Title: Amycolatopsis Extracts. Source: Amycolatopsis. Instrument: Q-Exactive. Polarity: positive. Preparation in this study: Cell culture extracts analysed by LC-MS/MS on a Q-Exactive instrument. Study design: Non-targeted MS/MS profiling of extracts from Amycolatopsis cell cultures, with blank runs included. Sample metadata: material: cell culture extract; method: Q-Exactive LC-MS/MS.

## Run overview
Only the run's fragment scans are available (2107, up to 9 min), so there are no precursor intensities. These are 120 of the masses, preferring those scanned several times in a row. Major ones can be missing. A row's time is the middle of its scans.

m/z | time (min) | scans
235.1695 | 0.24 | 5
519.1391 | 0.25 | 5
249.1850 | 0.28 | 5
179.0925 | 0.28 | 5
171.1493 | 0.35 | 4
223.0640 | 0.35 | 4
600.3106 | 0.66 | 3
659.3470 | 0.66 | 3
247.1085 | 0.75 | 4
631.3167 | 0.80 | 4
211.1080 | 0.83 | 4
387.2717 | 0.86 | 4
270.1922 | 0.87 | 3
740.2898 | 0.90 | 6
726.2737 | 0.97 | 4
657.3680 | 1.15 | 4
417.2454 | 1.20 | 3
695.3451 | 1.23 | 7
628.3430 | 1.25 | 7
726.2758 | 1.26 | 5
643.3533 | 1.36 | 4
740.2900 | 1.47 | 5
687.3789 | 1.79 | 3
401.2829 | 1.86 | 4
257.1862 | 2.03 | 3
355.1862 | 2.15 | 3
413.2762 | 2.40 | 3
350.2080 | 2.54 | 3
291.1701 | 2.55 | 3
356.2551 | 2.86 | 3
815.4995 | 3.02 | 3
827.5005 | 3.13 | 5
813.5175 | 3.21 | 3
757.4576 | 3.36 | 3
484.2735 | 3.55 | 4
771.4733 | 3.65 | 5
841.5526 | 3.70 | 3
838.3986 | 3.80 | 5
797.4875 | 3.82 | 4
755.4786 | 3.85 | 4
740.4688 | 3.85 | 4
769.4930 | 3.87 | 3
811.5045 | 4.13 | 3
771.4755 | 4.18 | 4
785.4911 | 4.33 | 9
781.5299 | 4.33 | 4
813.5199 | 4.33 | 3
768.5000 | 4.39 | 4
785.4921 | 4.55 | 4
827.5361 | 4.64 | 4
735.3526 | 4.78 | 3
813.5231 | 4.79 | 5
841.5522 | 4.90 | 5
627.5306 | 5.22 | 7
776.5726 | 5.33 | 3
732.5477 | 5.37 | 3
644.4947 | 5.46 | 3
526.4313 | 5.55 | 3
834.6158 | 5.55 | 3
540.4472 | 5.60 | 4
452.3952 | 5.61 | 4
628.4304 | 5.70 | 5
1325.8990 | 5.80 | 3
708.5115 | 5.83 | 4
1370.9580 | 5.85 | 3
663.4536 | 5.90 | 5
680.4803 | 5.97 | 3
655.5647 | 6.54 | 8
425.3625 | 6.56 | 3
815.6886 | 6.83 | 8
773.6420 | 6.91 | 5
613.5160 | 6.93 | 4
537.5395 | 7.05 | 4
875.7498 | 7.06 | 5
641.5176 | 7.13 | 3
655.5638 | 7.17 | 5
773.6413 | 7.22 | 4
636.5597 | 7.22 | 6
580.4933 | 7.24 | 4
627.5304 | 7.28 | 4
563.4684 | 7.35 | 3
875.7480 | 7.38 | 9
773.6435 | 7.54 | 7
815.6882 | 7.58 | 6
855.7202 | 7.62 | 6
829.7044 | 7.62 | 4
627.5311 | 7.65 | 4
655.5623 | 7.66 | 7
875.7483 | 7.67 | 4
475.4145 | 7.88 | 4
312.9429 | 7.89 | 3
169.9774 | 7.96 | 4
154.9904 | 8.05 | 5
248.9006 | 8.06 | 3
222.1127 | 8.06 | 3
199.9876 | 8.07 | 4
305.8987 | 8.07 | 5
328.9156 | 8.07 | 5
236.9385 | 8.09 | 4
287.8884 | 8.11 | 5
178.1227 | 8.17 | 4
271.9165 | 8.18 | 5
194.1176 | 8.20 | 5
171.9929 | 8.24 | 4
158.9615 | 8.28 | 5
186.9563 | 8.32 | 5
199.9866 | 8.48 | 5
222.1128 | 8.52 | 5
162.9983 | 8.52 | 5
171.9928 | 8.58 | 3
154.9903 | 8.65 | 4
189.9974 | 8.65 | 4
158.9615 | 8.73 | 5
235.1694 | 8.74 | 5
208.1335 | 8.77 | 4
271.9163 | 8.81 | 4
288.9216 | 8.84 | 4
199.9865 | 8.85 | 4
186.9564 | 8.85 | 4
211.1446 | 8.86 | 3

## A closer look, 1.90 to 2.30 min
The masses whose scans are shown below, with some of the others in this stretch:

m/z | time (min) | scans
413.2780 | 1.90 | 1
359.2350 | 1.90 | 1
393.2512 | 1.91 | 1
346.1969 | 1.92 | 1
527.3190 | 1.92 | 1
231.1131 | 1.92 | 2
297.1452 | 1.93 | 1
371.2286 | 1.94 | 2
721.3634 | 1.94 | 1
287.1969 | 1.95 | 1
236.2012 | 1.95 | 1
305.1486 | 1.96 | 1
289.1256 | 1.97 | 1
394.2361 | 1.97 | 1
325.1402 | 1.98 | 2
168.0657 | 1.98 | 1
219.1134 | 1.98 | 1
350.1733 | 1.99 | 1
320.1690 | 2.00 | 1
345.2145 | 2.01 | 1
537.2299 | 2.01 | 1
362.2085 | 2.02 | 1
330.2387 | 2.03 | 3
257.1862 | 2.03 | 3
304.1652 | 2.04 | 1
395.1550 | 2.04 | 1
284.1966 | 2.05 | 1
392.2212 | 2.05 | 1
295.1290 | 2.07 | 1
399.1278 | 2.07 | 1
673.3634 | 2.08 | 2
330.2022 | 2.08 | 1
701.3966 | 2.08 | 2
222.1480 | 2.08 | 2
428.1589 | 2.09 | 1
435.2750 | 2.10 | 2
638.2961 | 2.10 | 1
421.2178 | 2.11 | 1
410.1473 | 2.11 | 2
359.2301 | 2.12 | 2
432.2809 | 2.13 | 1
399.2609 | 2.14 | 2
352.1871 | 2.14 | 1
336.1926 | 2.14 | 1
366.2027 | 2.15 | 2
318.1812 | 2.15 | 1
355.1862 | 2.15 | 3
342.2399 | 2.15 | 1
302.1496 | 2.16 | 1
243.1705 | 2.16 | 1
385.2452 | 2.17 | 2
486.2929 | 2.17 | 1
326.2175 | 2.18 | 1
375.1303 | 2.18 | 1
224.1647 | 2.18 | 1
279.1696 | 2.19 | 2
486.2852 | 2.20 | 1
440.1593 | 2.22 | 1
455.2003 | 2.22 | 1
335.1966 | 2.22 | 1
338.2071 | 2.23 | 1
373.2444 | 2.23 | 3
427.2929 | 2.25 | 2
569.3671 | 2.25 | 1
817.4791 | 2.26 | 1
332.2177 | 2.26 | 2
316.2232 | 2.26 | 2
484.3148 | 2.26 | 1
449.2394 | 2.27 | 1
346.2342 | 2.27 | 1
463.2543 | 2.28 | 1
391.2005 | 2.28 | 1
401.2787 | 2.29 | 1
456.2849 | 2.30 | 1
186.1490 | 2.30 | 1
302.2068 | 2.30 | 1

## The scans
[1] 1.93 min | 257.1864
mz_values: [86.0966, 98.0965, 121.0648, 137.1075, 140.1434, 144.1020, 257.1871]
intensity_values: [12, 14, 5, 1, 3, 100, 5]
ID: C13H25N2O3+; most likely C13H24N2O3 as [M+H]+. No structure assigned. (p = 0.85). Likely class: Carboxylic acids and derivatives.
Chance of each structure for C13H24N2O3 [M+H]+: 1-(2-amino-4-methylpentanoyl)azepane-2-carboxylic acid, CC(C)CC(N)C(=O)N1CCCCCC1C(=O)O, p=0.10; none of these, p=0.90
Peak assignments: 257.1871 = precursor; 144.1020 = C7H14NO2+; 121.0648 = C8H9O+; 98.0965 = C6H12N+; 86.0966 = C5H12N+

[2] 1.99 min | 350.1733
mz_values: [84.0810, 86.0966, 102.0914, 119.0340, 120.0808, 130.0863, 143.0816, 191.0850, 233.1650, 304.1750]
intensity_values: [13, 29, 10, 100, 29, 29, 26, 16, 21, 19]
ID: Fragments with one fitting formula: 143.0816 C6H11N2O2+, 120.0808 C8H10N+, 86.0966 C5H12N+, 84.0810 C5H10N+. No confident formula. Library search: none.

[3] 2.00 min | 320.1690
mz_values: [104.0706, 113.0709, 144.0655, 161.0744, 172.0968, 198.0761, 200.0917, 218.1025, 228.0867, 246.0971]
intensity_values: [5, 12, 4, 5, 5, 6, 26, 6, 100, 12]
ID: C14H26NO7+; most likely C14H25NO7 as [M+H]+. No structure assigned. Some main peaks are unassigned, so the spectrum may be mixed.

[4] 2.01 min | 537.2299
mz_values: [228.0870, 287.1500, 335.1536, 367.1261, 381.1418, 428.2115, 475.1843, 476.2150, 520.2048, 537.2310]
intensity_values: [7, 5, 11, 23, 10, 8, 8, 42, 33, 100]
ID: Mass differences fit NH3 to 520.2048. No confident formula. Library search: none.

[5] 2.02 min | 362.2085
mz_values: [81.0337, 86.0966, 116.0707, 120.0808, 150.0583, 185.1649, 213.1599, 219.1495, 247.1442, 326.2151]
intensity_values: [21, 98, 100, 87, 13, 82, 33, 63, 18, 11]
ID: Tentatively Leu-Val-Met, CSCCC(NC(=O)C(NC(=O)C(N)CC(C)C)C(C)C)C(=O)O or a related isomer (C16H31N3O4S, [M+H]+). (p = 0.51).
Peak assignments: 247.1442 = C14H19N2O2+; 219.1495 = C13H19N2O+; 213.1599 = C11H21N2O2+; 185.1649 = C10H21N2O+; 150.0583 = C5H12NO2S+; 120.0808 = C8H10N+; 116.0707 = C5H10NO2+; 86.0966 = C5H12N+; 81.0337 = C5H5O+

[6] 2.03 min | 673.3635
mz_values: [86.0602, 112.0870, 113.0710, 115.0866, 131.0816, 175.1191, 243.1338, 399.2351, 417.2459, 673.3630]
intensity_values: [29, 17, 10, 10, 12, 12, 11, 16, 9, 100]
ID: C27H49N10O10+; most likely C27H48N10O10 as [M+H]+. No structure assigned. A better scan would help confirm this. (p = 0.76).
Chance of each structure for C27H48N10O10 [M+H]+: Salinichelin C, CCC(=O)NC(CCCN(O)C(C)=O)C(=O)NC(CCCN=C(N)N)C(=O)N(O)CCCC1NC(=O)C(CCCN(O)C=O)NC1=O, p=0.17; CCCC(=O)NC(CCCN(O)C=O)C(=O)NC(CCCNC(=N)N)C(=O)N(O)CCCC1NC(=O)C(CCCN(O)C=O)NC1=O (in silico), p=0.03; none of these, p=0.80
Peak assignments: 673.3630 = precursor; 243.1338 = C11H19N2O4+; 175.1191 = C6H15N4O2+; 131.0816 = C5H11N2O2+; 115.0866 = C5H11N2O+; 113.0710 = C5H9N2O+; 112.0870 = C5H10N3+; 86.0602 = C4H8NO+

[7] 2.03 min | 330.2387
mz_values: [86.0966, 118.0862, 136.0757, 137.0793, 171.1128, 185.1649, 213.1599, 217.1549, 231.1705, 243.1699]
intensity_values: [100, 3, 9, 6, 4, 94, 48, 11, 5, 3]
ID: Tentatively Ile-Val-Val, CCC(C)C(N)C(=O)NC(C(=O)NC(C(=O)O)C(C)C)C(C)C or a related isomer (C16H31N3O4, [M+H]+). (p = 0.52).
Chance of each structure for C16H31N3O4 [M+H]+: Ile-Val-Val, CCC(C)C(N)C(=O)NC(C(=O)NC(C(=O)O)C(C)C)C(C)C, p=0.22; Leu-Val-Val, CC(C)CC(N)C(=O)NC(C(=O)NC(C(=O)O)C(C)C)C(C)C, p=0.19; Val-Leu-Val, CC(C)CC(NC(=O)C(N)C(C)C)C(=O)NC(C(=O)O)C(C)C, p=0.03; none of these, p=0.56
Peak assignments: 231.1705 = C11H23N2O3+ (loss of C5H9NO); 217.1549 = C10H21N2O3+; 213.1599 = C11H21N2O2+; 185.1649 = C10H21N2O+; 171.1128 = C8H15N2O2+; 136.0757 = C8H10NO+; 86.0966 = C5H12N+

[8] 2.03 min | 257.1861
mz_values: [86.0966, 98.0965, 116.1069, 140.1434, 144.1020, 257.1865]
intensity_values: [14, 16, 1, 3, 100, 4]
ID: C13H25N2O3+; most likely C13H24N2O3 as [M+H]+. No structure assigned. (p = 0.85). Likely class: Carboxylic acids and derivatives.
Chance of each structure for C13H24N2O3 [M+H]+: 1-(2-amino-4-methylpentanoyl)azepane-2-carboxylic acid, CC(C)CC(N)C(=O)N1CCCCCC1C(=O)O, p=0.10; none of these, p=0.90
Peak assignments: 257.1865 = precursor; 144.1020 = C7H14NO2+; 98.0965 = C6H12N+; 86.0966 = C5H12N+

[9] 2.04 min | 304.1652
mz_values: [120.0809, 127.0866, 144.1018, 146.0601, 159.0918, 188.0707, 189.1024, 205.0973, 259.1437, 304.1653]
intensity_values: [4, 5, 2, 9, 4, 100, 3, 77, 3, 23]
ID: Tentatively Val-trp, CC(C)C(N)C(=O)NC(Cc1c[nH]c2ccccc12)C(=O)O or a related isomer (C16H21N3O3, [M+H]+). (p = 0.62).
Peak assignments: 304.1653 = precursor; 205.0973 = C11H13N2O2+ (loss of C5H9NO); 188.0707 = C11H10NO2+; 159.0918 = C10H11N2+; 146.0601 = C9H8NO+; 127.0866 = C6H11N2O+; 120.0809 = C8H10N+

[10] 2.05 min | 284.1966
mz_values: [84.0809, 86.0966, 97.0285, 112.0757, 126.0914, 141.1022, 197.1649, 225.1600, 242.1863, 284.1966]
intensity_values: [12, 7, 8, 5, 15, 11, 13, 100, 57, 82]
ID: C14H26N3O3+; most likely C14H25N3O3 as [M+H]+. No structure assigned. (p = 0.73).
Chance of each structure for C14H25N3O3 [M+H]+: CC(=O)NCCCCC1NC(=O)C(CC(C)C)NC1=O (in silico), p=0.13; none of these, p=0.87
Peak assignments: 284.1966 = precursor; 242.1863 = C12H24N3O2+ (loss of C2H2O); 225.1600 = C12H21N2O2+ (loss of C2H5NO); 197.1649 = C11H21N2O+ (loss of C3H5NO2); 141.1022 = C7H13N2O+; 126.0914 = C7H12NO+; 112.0757 = C6H10NO+; 97.0285 = C5H5O2+; 86.0966 = C5H12N+; 84.0809 = C5H10N+

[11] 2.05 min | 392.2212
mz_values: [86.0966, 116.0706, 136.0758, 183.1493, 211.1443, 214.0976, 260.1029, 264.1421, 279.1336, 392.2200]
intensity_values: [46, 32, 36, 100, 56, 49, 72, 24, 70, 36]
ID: Best ion formula, uncertain: C17H34N3O5S+. A better scan would help confirm this. (p = 0.72).
Peak assignments: 392.2200 = precursor; 264.1421 = C15H22NOS+; 214.0976 = C12H12N3O+; 211.1443 = C11H19N2O2+; 183.1493 = C10H19N2O+; 136.0758 = C8H10NO+; 116.0706 = C5H10NO2+; 86.0966 = C5H12N+

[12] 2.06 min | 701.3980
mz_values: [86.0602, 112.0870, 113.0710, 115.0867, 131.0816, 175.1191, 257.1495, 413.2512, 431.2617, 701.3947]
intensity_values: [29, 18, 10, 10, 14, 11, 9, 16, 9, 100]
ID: Fragments with one fitting formula: 131.0816 C5H11N2O2+, 115.0867 C5H11N2O+, 113.0710 C5H9N2O+, 86.0602 C4H8NO+. No confident formula. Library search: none.

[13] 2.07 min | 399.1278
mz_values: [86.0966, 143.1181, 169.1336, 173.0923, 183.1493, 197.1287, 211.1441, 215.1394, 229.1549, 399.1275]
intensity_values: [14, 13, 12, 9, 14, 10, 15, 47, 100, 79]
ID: The ion is C17H20N4NaO6+. This ion alone may not settle the call.

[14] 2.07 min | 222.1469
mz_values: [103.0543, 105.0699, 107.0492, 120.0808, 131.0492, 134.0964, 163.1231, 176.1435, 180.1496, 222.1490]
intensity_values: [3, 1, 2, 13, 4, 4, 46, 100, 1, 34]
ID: Fragments with one fitting formula: 163.1231 C10H15N2+. No confident formula. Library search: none.

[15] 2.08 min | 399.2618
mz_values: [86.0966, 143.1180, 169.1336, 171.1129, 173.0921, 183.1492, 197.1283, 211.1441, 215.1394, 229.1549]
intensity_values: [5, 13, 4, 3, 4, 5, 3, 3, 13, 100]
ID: Tentatively CCC(C)C(NC(=O)C1CCCN1C(=O)C(NC(=O)C(C)N)C(C)C)C(=O)O or a related isomer (C19H34N4O5, [M+H]+). (p = 0.51).
Chance of each structure for C19H34N4O5 [M+H]+: CCC(C)C(NC(=O)C1CCCN1C(=O)C(NC(=O)C(C)N)C(C)C)C(=O)O, p=0.17; none of these, p=0.83
Peak assignments: 229.1549 = C11H21N2O3+; 215.1394 = C10H19N2O3+; 183.1492 = C10H19N2O+; 169.1336 = C9H17N2O+; 143.1180 = C7H15N2O+; 86.0966 = C5H12N+

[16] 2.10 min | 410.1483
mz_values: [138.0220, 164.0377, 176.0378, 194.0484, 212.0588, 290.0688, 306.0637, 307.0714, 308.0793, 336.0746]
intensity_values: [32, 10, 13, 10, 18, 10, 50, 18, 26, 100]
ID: Tentative formulas, best first: C16H28NO9S+, score 0.40. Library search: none.

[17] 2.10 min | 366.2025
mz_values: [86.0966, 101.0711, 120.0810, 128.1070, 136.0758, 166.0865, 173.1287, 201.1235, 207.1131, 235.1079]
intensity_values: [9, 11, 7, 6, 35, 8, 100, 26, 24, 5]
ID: Tentatively Thr-Val-Phe, CC(C)C(NC(=O)C(N)C(C)O)C(=O)NC(Cc1ccccc1)C(=O)O or a related isomer (C18H27N3O5, [M+H]+). (p = 0.58).
Peak assignments: 235.1079 = C12H15N2O3+; 207.1131 = C11H15N2O2+; 201.1235 = C9H17N2O3+; 173.1287 = C8H17N2O2+; 166.0865 = C9H12NO2+; 136.0758 = C8H10NO+; 128.1070 = C7H14NO+; 120.0810 = C8H10N+; 101.0711 = C4H9N2O+; 86.0966 = C5H12N+

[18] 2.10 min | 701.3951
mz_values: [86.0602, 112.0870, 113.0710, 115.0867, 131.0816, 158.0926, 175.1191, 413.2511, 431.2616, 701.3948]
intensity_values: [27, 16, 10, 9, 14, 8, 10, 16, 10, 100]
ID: Fragments with one fitting formula: 131.0816 C5H11N2O2+, 115.0867 C5H11N2O+, 113.0710 C5H9N2O+, 86.0602 C4H8NO+. No confident formula. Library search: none.

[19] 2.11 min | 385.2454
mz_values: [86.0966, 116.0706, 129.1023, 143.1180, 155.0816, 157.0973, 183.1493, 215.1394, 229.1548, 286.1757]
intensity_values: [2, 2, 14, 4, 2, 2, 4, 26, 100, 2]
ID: C18H33N4O5+; most likely C18H32N4O5 as [M+H]+. No structure assigned. (p = 0.97). Likely class: Polypeptides.
Chance of each structure for C18H32N4O5 [M+H]+: CCC(C)C(NC(=O)C1CCCN1C(=O)CNC(=O)C(N)C(C)C)C(=O)O (in silico), p=0.12; CC(C)CC(NC(=O)C1CCCN1C(=O)CNC(=O)C(N)C(C)C)C(=O)O (in silico), p=0.07; none of these, p=0.81
Peak assignments: 229.1548 = C11H21N2O3+; 215.1394 = C10H19N2O3+; 183.1493 = C10H19N2O+; 129.1023 = C6H13N2O+

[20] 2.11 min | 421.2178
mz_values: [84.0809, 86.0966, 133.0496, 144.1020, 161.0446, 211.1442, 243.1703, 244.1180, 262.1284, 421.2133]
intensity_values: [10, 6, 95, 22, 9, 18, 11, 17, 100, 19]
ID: Fragments with one fitting formula: 86.0966 C5H12N+, 84.0809 C5H10N+. No confident formula. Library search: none.

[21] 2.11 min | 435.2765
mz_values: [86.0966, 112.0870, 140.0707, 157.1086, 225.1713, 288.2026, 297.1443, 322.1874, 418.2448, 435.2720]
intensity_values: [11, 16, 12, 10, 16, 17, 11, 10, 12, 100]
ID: Fragments with one fitting formula: 86.0966 C5H12N+. No confident formula. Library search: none.

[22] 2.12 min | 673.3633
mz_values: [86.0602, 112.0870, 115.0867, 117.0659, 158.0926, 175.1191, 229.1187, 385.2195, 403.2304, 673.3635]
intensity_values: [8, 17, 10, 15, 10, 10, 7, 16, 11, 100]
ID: C27H49N10O10+; most likely C27H48N10O10 as [M+H]+. No structure assigned. (p = 0.82).
Chance of each structure for C27H48N10O10 [M+H]+: Salinichelin C, CCC(=O)NC(CCCN(O)C(C)=O)C(=O)NC(CCCN=C(N)N)C(=O)N(O)CCCC1NC(=O)C(CCCN(O)C=O)NC1=O, p=0.23; CCCC(=O)NC(CCCN(O)C=O)C(=O)NC(CCCNC(=N)N)C(=O)N(O)CCCC1NC(=O)C(CCCN(O)C=O)NC1=O (in silico), p=0.04; none of these, p=0.73
Peak assignments: 673.3635 = precursor; 175.1191 = C6H15N4O2+; 158.0926 = C6H12N3O2+; 117.0659 = C4H9N2O2+; 115.0867 = C5H11N2O+; 112.0870 = C5H10N3+; 86.0602 = C4H8NO+

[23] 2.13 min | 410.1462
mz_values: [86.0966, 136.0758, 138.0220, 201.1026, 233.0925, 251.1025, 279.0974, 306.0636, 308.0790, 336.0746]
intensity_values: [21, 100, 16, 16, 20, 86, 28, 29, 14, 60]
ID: Fragments with one fitting formula: 86.0966 C5H12N+. No confident formula. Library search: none.

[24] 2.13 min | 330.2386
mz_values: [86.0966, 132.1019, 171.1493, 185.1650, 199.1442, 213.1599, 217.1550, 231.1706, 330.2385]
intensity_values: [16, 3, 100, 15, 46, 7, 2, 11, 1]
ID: C16H32N3O4+; most likely C16H31N3O4 as [M+H]+. No structure assigned. (p = 1.00).
Chance of each structure for C16H31N3O4 [M+H]+: Val-Val-Ile, CCC(C)C(NC(=O)C(NC(=O)C(N)C(C)C)C(C)C)C(=O)O, p=0.23; Val-Val-Leu, CC(C)CC(NC(=O)C(NC(=O)C(N)C(C)C)C(C)C)C(=O)O, p=0.16; none of these, p=0.61
Peak assignments: 330.2385 = precursor; 231.1706 = C11H23N2O3+ (loss of C5H9NO); 213.1599 = C11H21N2O2+; 199.1442 = C10H19N2O2+; 185.1650 = C10H21N2O+; 171.1493 = C9H19N2O+; 86.0966 = C5H12N+

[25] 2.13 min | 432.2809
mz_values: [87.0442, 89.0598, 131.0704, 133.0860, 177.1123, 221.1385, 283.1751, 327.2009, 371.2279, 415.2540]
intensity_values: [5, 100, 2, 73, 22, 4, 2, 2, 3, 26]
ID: Likely Nonaethylene glycol, OCCOCCOCCOCCOCCOCCOCCOCCOCCO (C18H38O10, [M+NH4]+). (p = 0.88).
Chance of each structure for C18H38O10 [M+NH4]+: Nonaethylene glycol, OCCOCCOCCOCCOCCOCCOCCOCCOCCO, p=0.88; none of these, p=0.12
Peak assignments: 415.2540 = C18H39O10+ (loss of NH3); 221.1385 = C10H21O5+ (piece *CCOCCOCCOCCOCCO); 177.1123 = C8H17O4+ (piece *CCOCCOCCOCCO); 133.0860 = C6H13O3+ (piece *CCOCCOCCO); 89.0598 = C4H9O2+ (piece *CCOCCO); 87.0442 = C4H7O2+

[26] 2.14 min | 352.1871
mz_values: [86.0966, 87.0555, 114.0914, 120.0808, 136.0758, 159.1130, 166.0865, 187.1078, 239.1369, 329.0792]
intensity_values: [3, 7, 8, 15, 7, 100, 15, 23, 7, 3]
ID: C17H26N3O5+; most likely C17H25N3O5 as [M+H]+. No structure assigned. (p = 0.99).
Chance of each structure for C17H25N3O5 [M+H]+: Ser-Val-Phe, CC(C)C(NC(=O)C(N)CO)C(=O)NC(Cc1ccccc1)C(=O)O, p=0.24; Val-Ser-Phe, CC(C)C(N)C(=O)NC(CO)C(=O)NC(Cc1ccccc1)C(=O)O, p=0.04; none of these, p=0.72
Peak assignments: 187.1078 = C8H15N2O3+; 166.0865 = C9H12NO2+; 159.1130 = C7H15N2O2+; 136.0758 = C8H10NO+; 120.0808 = C8H10N+; 114.0914 = C6H12NO+; 87.0555 = C3H7N2O+

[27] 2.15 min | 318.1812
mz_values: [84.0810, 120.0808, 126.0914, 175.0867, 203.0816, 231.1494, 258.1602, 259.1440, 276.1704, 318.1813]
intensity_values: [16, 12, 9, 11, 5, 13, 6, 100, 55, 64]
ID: C17H24N3O3+; most likely C17H23N3O3 as [M+H]+. No structure assigned. (p = 0.96).
Chance of each structure for C17H23N3O3 [M+H]+: CC(=O)NCCCCC1NC(=O)C(Cc2ccccc2)NC1=O (in silico), p=0.17; none of these, p=0.83
Peak assignments: 318.1813 = precursor; 276.1704 = C15H22N3O2+ (loss of C2H2O); 259.1440 = C15H19N2O2+ (loss of C2H5NO); 258.1602 = C15H20N3O+ (loss of C2H4O2); 231.1494 = C14H19N2O+ (loss of C3H5NO2); 203.0816 = C11H11N2O2+; 175.0867 = C10H11N2O+; 126.0914 = C7H12NO+; 120.0808 = C8H10N+; 84.0810 = C5H10N+

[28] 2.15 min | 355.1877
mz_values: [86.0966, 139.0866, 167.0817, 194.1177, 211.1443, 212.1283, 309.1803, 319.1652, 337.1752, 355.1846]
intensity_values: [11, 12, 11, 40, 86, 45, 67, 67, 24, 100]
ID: C17H27N2O6+; most likely C17H26N2O6 as [M+H]+. No structure assigned. (p = 0.83).
Chance of each structure for C17H26N2O6 [M+H]+: CC(C)CC1C(=O)N2CCCC2C2(O)OC(C(=O)O)(C(C)C)C(=O)N12, p=0.27; none of these, p=0.73
Peak assignments: 355.1846 = precursor; 337.1752 = C17H25N2O5+ (loss of H2O); 319.1652 = C17H23N2O4+ (loss of 2 H2O); 309.1803 = C16H25N2O4+ (loss of CH2O2); 212.1283 = C11H18NO3+; 211.1443 = C11H19N2O2+; 194.1177 = C11H16NO2+; 167.0817 = C8H11N2O2+; 139.0866 = C7H11N2O+; 86.0966 = C5H12N+

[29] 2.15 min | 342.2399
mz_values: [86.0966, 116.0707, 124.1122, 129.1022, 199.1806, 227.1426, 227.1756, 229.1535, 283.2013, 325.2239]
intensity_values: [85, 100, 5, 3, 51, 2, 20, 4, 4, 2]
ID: Tentatively Ile-Ile-Pro, CCC(C)C(N)C(=O)NC(C(=O)N1CCCC1C(=O)O)C(C)CC or a related isomer (C17H31N3O4, [M+H]+). (p = 0.52).
Chance of each structure for C17H31N3O4 [M+H]+: Ile-Ile-Pro, CCC(C)C(N)C(=O)NC(C(=O)N1CCCC1C(=O)O)C(C)CC, p=0.25; Ile-Leu-Pro, CCC(C)C(N)C(=O)NC(CC(C)C)C(=O)N1CCCC1C(=O)O, p=0.08; Leu-Ile-Pro, CCC(C)C(NC(=O)C(N)CC(C)C)C(=O)N1CCCC1C(=O)O, p=0.05; Leu-Leu-Pro, CC(C)CC(N)C(=O)NC(CC(C)C)C(=O)N1CCCC1C(=O)O, p=0.05; none of these, p=0.57
Peak assignments: 283.2013 = C15H27N2O3+ (loss of C2H5NO); 229.1535 = C11H21N2O3+; 227.1756 = C12H23N2O2+; 199.1806 = C11H23N2O+; 124.1122 = C8H14N+; 116.0707 = C5H10NO2+; 86.0966 = C5H12N+

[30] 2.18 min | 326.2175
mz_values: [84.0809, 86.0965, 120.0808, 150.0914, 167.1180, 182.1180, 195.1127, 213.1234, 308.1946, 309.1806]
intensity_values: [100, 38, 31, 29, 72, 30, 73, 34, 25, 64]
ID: Fragments with one fitting formula: 120.0808 C8H10N+, 86.0965 C5H12N+, 84.0809 C5H10N+. No confident formula. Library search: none.

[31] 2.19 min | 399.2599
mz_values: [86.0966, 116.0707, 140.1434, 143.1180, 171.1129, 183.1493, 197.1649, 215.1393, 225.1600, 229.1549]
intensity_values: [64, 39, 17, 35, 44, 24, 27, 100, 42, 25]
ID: C19H35N4O5+; most likely C19H34N4O5 as [M+H]+. No structure assigned. (p = 0.83).
Peak assignments: 229.1549 = C11H21N2O3+; 225.1600 = C12H21N2O2+; 215.1393 = C10H19N2O3+; 197.1649 = C11H21N2O+; 183.1493 = C10H19N2O+; 171.1129 = C8H15N2O2+; 143.1180 = C7H15N2O+; 140.1434 = C9H18N+; 116.0707 = C5H10NO2+; 86.0966 = C5H12N+

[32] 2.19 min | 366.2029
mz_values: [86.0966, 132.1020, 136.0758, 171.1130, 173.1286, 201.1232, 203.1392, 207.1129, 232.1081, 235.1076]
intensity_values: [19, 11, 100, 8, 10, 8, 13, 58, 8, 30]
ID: Tentatively Ala-Tyr-Leu, CC(C)CC(NC(=O)C(Cc1ccc(O)cc1)NC(=O)C(C)N)C(=O)O or a related isomer (C18H27N3O5, [M+H]+). (p = 0.52).
Peak assignments: 235.1076 = C12H15N2O3+; 232.1081 = C12H14N3O2+; 207.1129 = C11H15N2O2+; 203.1392 = C9H19N2O3+; 201.1232 = C9H17N2O3+; 173.1286 = C8H17N2O2+; 171.1130 = C8H15N2O2+; 136.0758 = C8H10NO+; 132.1020 = C6H14NO2+; 86.0966 = C5H12N+

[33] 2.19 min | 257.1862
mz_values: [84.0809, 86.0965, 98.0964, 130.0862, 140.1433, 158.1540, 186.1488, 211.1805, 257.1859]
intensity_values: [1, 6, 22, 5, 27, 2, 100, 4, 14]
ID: C13H25N2O3+; most likely C13H24N2O3 as [M+H]+. No structure assigned. (p = 0.88). Likely class: Carboxylic acids and derivatives.
Peak assignments: 257.1859 = precursor; 211.1805 = C12H23N2O+ (loss of CH2O2); 186.1488 = C10H20NO2+ (loss of C3H5NO); 140.1433 = C9H18N+; 130.0862 = C6H12NO2+; 98.0964 = C6H12N+; 86.0965 = C5H12N+

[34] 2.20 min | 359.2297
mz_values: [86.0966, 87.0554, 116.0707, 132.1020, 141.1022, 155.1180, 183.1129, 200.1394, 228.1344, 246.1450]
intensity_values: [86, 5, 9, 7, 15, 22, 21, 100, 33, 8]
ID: Tentatively Asn-Leu-Ile, CCC(C)C(NC(=O)C(CC(C)C)NC(=O)C(N)CC(N)=O)C(=O)O or a related isomer (C16H30N4O5, [M+H]+). (p = 0.52).
Peak assignments: 246.1450 = C10H20N3O4+; 228.1344 = C10H18N3O3+; 200.1394 = C9H18N3O2+; 183.1129 = C9H15N2O2+; 155.1180 = C8H15N2O+; 141.1022 = C7H13N2O+; 132.1020 = C6H14NO2+; 116.0707 = C5H10NO2+; 87.0554 = C3H7N2O+; 86.0966 = C5H12N+

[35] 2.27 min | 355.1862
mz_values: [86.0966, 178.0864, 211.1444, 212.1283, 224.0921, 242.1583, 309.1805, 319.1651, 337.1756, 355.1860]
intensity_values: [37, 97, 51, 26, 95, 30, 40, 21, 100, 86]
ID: The ion is C17H27N2O6+. (p = 0.91).
Peak assignments: 355.1860 = precursor; 337.1756 = C17H25N2O5+ (loss of H2O); 319.1651 = C17H23N2O4+ (loss of 2 H2O); 309.1805 = C16H25N2O4+ (loss of CH2O2); 224.0921 = C11H14NO4+; 212.1283 = C11H18NO3+; 211.1444 = C11H19N2O2+; 178.0864 = C10H12NO2+; 86.0966 = C5H12N+

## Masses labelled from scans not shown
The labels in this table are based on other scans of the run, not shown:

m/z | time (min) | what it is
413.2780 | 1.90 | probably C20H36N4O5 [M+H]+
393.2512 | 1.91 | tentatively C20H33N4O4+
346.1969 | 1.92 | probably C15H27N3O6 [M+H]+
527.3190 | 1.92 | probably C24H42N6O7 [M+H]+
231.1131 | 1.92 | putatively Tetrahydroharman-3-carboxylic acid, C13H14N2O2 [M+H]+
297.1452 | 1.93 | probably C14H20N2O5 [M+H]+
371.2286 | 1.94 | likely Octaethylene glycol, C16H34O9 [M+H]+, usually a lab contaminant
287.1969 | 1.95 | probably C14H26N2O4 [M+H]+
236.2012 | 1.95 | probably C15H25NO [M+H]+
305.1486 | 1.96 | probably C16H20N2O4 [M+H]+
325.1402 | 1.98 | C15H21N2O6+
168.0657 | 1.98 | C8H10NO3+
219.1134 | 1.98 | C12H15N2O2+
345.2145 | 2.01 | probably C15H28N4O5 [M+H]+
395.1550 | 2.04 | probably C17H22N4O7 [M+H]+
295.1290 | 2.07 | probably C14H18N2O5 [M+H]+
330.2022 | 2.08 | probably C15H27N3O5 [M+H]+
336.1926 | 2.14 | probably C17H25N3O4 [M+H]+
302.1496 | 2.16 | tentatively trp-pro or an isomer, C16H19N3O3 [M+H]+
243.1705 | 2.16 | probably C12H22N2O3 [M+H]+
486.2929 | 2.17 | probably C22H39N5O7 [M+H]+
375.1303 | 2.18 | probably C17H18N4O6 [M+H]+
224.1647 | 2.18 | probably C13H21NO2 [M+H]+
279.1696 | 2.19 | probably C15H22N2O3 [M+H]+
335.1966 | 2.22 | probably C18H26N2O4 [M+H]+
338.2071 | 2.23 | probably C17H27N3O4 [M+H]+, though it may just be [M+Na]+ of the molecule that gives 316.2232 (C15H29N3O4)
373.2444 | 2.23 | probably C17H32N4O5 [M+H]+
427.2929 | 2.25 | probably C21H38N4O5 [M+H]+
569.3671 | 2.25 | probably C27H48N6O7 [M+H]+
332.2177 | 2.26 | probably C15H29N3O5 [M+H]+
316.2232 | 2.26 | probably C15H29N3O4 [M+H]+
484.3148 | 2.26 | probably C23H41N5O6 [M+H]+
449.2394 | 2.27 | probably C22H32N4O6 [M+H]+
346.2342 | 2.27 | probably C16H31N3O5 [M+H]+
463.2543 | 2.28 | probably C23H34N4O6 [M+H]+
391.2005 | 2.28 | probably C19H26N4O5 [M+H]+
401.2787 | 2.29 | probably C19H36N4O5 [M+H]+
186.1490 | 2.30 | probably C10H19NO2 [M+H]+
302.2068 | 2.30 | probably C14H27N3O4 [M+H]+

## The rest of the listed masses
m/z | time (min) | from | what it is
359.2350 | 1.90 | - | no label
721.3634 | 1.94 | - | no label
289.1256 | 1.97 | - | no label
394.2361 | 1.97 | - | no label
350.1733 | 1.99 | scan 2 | no label
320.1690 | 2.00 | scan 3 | probably C14H25NO7 [M+H]+ (the spectrum may be mixed)
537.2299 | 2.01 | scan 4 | no label
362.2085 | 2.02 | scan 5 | tentatively Leu-Val-Met or an isomer, C16H31N3O4S [M+H]+
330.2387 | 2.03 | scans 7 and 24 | tentatively Ile-Val-Val or an isomer, C16H31N3O4 [M+H]+
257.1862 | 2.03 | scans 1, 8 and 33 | probably C13H24N2O3 [M+H]+
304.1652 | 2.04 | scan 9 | tentatively Val-trp or an isomer, C16H21N3O3 [M+H]+
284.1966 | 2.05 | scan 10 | probably C14H25N3O3 [M+H]+
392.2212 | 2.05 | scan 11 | tentatively C17H34N3O5S+
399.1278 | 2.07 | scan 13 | probably C17H20N4NaO6+
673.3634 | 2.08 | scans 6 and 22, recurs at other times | probably C27H48N10O10 [M+H]+ (perhaps background, or a peak's tail)
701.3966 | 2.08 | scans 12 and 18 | no label
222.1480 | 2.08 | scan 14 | no label
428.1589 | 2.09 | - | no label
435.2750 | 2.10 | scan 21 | no label
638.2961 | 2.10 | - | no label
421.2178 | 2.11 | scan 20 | no label
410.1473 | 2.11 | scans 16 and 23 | no label
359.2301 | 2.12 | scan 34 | tentatively Asn-Leu-Ile or an isomer, C16H30N4O5 [M+H]+
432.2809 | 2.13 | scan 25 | likely Nonaethylene glycol, C18H38O10 [M+NH4]+, usually a lab contaminant
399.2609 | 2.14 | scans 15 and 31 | tentatively CCC(C)C(NC(=O)C1CCCN1C(=O)C(NC(=O)C(C)N)C(C)C)C(=O)O or an isomer, C19H34N4O5 [M+H]+
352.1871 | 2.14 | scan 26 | probably C17H25N3O5 [M+H]+
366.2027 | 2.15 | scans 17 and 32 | tentatively Thr-Val-Phe or an isomer, C18H27N3O5 [M+H]+
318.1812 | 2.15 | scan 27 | probably C17H23N3O3 [M+H]+
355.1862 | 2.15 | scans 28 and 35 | probably C17H26N2O6 [M+H]+
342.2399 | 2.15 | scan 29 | tentatively Ile-Ile-Pro or an isomer, C17H31N3O4 [M+H]+
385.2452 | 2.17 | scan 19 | probably C18H32N4O5 [M+H]+
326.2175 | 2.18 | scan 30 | no label
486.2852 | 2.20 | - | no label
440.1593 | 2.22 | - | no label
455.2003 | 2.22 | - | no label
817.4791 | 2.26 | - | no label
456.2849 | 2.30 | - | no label